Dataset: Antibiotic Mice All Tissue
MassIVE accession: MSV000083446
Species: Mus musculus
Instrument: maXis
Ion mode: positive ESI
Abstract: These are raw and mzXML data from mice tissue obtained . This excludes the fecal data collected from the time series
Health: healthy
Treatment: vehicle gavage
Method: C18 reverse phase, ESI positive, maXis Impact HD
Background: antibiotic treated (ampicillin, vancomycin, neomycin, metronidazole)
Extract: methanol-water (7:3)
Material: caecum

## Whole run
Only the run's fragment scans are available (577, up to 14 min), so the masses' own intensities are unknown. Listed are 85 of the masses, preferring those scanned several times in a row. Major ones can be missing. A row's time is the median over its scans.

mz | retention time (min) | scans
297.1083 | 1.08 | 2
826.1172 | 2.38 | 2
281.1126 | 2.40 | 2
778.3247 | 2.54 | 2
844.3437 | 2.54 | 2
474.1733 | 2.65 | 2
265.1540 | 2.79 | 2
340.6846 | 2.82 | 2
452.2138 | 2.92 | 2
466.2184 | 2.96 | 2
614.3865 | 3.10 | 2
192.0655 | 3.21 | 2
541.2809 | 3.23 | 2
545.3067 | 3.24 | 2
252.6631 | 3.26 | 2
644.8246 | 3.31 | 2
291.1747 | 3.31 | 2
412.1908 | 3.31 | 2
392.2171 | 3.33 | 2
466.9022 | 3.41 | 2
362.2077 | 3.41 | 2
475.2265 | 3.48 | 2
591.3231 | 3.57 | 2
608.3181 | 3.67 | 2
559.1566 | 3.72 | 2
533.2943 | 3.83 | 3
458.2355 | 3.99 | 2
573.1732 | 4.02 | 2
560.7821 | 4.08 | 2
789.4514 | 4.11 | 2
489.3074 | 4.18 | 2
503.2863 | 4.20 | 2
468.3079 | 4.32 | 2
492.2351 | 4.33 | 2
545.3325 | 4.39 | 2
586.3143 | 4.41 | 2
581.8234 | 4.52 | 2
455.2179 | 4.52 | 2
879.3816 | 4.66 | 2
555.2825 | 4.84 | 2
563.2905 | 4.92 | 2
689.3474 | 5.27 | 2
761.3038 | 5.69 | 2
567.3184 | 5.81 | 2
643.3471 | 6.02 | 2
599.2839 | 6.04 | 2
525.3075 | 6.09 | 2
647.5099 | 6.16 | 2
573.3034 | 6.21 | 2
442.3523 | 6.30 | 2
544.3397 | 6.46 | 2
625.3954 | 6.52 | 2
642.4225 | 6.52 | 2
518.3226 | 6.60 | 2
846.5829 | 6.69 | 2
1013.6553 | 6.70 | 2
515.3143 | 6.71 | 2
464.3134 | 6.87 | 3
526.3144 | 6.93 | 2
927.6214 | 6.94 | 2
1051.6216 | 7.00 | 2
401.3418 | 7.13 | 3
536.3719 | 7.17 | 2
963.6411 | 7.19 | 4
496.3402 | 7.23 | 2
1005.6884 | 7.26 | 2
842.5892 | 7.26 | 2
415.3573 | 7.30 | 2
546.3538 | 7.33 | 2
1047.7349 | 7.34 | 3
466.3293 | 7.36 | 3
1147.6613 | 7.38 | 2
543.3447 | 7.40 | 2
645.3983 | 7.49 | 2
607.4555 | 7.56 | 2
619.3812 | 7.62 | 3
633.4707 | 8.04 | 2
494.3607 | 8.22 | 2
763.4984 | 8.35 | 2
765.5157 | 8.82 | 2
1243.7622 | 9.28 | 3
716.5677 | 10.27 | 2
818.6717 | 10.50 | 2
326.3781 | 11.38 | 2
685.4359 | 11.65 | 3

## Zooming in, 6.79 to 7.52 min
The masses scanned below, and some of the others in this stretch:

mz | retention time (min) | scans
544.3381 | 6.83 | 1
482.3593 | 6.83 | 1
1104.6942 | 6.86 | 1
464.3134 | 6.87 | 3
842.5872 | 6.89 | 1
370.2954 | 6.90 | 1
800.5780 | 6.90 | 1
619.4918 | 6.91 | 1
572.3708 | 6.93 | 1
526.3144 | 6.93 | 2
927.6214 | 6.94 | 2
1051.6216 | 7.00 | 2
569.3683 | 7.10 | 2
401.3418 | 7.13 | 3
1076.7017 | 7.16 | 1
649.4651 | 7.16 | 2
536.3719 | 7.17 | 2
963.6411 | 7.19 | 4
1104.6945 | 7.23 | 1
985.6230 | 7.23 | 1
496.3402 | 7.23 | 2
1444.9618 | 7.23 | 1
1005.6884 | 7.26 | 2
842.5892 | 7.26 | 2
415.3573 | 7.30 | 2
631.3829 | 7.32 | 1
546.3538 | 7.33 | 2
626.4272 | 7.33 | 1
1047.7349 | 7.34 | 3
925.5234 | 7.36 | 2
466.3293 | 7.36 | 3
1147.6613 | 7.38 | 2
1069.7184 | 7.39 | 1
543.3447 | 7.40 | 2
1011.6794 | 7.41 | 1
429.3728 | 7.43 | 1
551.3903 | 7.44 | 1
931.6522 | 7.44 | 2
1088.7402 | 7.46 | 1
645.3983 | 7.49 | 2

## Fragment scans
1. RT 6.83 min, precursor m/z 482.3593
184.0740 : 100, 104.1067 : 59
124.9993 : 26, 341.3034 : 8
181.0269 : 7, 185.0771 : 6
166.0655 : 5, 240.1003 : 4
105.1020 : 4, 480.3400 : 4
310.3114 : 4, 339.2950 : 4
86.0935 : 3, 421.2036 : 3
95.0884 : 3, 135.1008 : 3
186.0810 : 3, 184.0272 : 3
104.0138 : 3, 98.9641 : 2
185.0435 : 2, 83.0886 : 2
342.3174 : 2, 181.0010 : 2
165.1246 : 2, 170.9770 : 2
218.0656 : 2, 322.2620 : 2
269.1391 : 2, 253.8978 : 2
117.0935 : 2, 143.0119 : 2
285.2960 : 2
Probably LPC O-16:0, C24H52NO6P, as [M+H]+. A better scan would help confirm this.
Peaks: m/z 104.1067 C5H14NO+ | m/z 124.9993 C2H6O4P+ | m/z 184.0740 C5H15NO4P+ | m/z 240.1003 C8H19NO5P+ | m/z 310.3114 C20H40NO+ | m/z 341.3034 C21H41O3+

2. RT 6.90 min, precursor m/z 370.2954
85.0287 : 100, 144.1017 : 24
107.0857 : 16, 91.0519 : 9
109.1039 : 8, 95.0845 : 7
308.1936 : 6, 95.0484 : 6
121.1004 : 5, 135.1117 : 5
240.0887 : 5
C21H40NO4+; most likely C21H40NO4 as [M]+. No structure assigned. Class: Fatty Acyls.
Peaks: m/z 85.0287 C4H5O2+ | m/z 95.0484 C6H7O+ | m/z 95.0845 C7H11+ | m/z 107.0857 C8H11+ | m/z 121.1004 C9H13+ | m/z 144.1017 C7H14NO2+

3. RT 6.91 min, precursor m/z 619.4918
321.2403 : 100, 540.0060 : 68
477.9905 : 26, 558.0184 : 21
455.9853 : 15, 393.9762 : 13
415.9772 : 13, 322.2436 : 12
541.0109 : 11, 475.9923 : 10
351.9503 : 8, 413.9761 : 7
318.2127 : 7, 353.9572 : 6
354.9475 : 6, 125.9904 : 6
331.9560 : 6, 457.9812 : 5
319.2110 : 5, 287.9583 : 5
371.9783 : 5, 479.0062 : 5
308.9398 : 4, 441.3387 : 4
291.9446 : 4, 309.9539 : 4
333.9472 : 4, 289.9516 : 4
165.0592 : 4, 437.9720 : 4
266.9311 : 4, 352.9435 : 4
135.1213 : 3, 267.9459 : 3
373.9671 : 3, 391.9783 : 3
Composition C36H68NaO6+; not identified further. Much of the strong signal is not assigned to this ion.

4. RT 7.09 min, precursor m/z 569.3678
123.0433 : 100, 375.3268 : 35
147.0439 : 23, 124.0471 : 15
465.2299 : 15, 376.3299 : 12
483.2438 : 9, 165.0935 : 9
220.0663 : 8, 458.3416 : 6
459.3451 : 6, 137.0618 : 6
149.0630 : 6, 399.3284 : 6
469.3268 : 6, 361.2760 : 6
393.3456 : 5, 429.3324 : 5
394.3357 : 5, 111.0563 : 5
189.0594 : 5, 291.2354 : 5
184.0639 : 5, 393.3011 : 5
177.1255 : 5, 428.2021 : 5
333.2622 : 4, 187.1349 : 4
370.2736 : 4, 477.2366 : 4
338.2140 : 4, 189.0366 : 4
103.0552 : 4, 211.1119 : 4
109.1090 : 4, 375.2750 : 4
C31H53O9+; most likely C31H52O9 as [M+H]+. No structure assigned. A better scan would help confirm this.
Peaks: m/z 123.0433 C7H7O2+ | m/z 147.0439 C9H7O2+ | m/z 333.2622 C18H37O5+ | m/z 375.3268 C25H43O2+ | m/z 393.3011 C24H41O4+ | m/z 459.3451 C29H47O4+

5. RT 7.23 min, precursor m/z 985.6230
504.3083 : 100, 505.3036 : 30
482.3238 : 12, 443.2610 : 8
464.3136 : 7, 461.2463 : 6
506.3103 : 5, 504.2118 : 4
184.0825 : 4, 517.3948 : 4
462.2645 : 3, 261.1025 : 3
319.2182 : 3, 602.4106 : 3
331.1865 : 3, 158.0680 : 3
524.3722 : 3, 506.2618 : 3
Ion formula probably C46H96N2NaO14P2+. Another ion of the same compound would help confirm this.

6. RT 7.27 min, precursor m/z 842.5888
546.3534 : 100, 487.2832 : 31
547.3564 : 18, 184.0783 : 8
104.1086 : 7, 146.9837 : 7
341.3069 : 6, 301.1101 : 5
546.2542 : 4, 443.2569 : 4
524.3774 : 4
Ion formula probably C46H85NO10P+. A better scan would help confirm this.
Peaks: m/z 146.9837 C4H4O4P+ | m/z 487.2832 C25H44O7P+ | m/z 546.3534 C28H53NO7P+

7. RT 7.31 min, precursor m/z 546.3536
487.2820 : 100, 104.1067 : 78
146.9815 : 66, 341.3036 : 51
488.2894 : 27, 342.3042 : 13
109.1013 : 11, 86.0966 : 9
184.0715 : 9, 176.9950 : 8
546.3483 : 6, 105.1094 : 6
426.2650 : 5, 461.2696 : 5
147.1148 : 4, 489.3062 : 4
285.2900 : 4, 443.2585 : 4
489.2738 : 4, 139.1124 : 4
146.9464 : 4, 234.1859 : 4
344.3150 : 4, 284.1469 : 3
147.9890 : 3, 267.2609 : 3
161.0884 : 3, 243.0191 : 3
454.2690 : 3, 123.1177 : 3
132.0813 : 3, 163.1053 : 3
Composition C26H54NNaO7P+; not identified further. Class: Glycerophospholipids.
Peaks: m/z 86.0966 C5H12N+ | m/z 104.1067 C5H14NO+ | m/z 109.1013 C8H13+ | m/z 146.9815 C2H5NaO4P+ | m/z 341.3036 C21H41O3+ | m/z 546.3483 precursor

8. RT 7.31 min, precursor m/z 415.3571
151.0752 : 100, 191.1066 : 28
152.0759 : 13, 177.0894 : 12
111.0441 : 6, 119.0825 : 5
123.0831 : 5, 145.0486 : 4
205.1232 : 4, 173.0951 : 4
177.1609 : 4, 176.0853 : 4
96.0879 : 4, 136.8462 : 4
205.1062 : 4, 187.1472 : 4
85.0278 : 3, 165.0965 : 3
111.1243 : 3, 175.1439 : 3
Ranked ion formulas (unconfirmed): C28H47O2+, score 0.73. If C28H47O2+: peaks explained: 191.1066 C12H15O2+, 173.0951 C12H13O+, 151.0752 C9H11O2+, 111.0441 C6H7O2+. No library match.

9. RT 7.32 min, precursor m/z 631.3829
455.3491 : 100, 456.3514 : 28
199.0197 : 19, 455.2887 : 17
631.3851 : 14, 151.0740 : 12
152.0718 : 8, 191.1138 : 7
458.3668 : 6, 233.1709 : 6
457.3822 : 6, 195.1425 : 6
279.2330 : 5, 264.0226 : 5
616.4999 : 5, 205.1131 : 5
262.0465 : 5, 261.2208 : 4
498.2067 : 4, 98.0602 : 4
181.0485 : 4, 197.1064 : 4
Ion formula probably C34H56NaO9+. Another ion of the same compound would help confirm this.
Peaks: m/z 181.0485 C9H9O4+ | m/z 261.2208 C18H29O+ | m/z 455.3491 C28H48NaO3+ | m/z 631.3851 precursor

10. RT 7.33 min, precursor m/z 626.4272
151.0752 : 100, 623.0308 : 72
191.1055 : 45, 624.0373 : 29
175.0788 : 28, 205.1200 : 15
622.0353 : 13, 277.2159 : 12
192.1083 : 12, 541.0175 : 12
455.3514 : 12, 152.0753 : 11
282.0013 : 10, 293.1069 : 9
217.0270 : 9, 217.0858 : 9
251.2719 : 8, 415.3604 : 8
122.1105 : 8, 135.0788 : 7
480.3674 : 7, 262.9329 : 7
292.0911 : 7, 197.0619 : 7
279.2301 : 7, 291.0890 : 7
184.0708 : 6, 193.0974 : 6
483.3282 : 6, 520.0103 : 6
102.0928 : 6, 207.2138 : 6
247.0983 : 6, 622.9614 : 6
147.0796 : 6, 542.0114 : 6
Ion formula probably C34H60NO9+. Much of the strong signal is not assigned to this ion.

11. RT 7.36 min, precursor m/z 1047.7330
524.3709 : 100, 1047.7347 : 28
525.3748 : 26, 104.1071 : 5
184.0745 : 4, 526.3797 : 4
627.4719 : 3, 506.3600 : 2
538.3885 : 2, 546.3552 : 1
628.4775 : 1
Composition C52H109N2O14P2+; not identified further. Much of the strong signal is not assigned to this ion.

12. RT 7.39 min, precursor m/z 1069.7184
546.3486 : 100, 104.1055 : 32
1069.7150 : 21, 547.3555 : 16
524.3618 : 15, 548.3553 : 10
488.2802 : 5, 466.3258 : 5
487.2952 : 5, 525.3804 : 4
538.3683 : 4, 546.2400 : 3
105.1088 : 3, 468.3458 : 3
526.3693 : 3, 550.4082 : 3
Ion formula probably C52H108N2NaO14P2+. Another ion of the same compound would help confirm this. Much of the strong signal is not assigned to this ion.

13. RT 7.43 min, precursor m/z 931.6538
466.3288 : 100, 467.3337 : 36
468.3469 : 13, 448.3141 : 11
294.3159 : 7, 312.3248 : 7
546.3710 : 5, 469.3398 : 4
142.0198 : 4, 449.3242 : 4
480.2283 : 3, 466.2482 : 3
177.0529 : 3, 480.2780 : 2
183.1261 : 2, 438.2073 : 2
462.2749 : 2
Ion formula probably C46H97N2O12P2+.
Peaks: m/z 294.3159 C20H40N+ | m/z 312.3248 C20H42NO+ | m/z 468.3469 C30H46NO3+

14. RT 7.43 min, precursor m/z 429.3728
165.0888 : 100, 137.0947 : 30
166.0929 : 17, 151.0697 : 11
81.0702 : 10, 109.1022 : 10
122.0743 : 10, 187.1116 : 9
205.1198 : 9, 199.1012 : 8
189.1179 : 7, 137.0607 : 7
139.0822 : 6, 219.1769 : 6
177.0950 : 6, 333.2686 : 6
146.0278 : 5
Ion formula probably C29H49O2+. A better scan would help confirm this. Much of the strong signal is not assigned to this ion.

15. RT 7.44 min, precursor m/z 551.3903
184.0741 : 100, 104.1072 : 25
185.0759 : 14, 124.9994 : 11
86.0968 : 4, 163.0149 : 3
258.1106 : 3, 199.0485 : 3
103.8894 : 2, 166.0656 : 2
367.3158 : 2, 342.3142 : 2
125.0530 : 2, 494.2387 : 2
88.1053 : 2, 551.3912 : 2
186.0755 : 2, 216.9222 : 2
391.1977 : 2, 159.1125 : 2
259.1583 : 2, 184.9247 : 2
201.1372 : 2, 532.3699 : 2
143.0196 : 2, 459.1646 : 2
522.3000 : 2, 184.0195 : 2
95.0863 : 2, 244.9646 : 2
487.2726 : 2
Composition C28H57NO7P+; not identified further. What was isolated is the M+1 isotope of that ion.

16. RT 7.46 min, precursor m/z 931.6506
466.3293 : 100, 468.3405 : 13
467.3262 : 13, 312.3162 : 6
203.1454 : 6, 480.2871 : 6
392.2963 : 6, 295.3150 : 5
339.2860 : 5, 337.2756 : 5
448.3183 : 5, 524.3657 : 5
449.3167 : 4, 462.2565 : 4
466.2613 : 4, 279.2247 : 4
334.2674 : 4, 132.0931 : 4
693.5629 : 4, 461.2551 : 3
Ion formula probably C53H92N2O9P+. A better scan would help confirm this.

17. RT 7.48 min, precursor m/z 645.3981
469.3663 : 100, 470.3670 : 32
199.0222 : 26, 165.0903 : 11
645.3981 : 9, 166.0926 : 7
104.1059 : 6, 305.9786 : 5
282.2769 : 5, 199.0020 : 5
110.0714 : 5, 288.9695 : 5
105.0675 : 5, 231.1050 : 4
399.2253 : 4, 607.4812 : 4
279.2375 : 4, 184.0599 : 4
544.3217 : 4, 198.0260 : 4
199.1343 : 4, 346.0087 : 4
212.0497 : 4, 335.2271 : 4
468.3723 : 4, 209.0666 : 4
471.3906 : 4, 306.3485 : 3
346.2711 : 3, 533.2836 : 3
Ion formula probably C35H58NaO9+. A better scan would help confirm this.
Peaks: m/z 165.0903 C10H13O2+ | m/z 645.3981 precursor

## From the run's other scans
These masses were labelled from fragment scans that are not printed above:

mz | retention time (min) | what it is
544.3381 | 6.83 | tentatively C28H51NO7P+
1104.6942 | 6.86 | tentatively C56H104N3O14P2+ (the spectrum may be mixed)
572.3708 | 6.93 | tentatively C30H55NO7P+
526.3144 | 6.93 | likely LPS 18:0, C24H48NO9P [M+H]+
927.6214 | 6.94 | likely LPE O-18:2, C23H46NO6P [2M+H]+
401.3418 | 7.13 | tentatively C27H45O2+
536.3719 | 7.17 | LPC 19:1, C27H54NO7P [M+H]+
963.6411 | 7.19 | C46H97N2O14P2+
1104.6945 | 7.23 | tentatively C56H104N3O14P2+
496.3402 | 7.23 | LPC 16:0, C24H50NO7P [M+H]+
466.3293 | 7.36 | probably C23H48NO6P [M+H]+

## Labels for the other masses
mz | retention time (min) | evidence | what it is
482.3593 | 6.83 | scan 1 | likely LPC O-16:0, C24H52NO6P [M+H]+
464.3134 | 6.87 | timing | probably [M+H]+ of the molecule that gives 927.6214 (likely LPE O-18:2)
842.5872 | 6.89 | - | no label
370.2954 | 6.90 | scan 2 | probably C21H40NO4 [M]+
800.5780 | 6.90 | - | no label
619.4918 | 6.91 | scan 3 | probably C36H68NaO6+ (the spectrum may be mixed)
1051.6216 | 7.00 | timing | probably [2M+H]+ of the molecule that gives 526.3144 (likely LPS 18:0)
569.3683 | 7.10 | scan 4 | probably C31H52O9 [M+H]+
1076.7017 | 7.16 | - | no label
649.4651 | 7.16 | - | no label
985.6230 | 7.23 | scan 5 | tentatively C46H96N2NaO14P2+
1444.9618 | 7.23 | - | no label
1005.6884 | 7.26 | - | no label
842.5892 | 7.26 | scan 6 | tentatively C46H85NO10P+
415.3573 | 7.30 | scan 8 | no label
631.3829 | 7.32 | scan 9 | tentatively C34H56NaO9+
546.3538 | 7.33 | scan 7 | C26H54NNaO7P+
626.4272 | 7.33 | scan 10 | tentatively C34H60NO9+ (the spectrum may be mixed)
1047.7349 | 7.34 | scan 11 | probably C52H109N2O14P2+ (the spectrum may be mixed)
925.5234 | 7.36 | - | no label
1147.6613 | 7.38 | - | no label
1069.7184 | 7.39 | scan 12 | tentatively C52H108N2NaO14P2+ (the spectrum may be mixed)
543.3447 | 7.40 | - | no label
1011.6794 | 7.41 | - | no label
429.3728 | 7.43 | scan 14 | tentatively C29H49O2+ (the spectrum may be mixed)
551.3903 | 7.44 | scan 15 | perhaps an isotope peak of C28H57NO7P+
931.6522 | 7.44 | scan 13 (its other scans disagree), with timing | probably [2M+H]+ of the molecule that gives 466.3293 (C23H48NO6P)
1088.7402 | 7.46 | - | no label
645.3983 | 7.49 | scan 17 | tentatively C35H58NaO9+

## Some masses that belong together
- At 6.93 min, 2 masses probably come from one molecule, likely LPS 18:0 (C24H48NO9P): 526.3144 [M+H]+ and 1051.6216 [2M+H]+.
- At 6.94 min, 2 masses probably come from one molecule, likely LPE O-18:2 (C23H46NO6P): 927.6214 [2M+H]+ and 464.3134 [M+H]+.
- At 7.36 min, 2 masses probably come from one molecule, C23H48NO6P: 466.3293 [M+H]+ and 931.6522 [2M+H]+.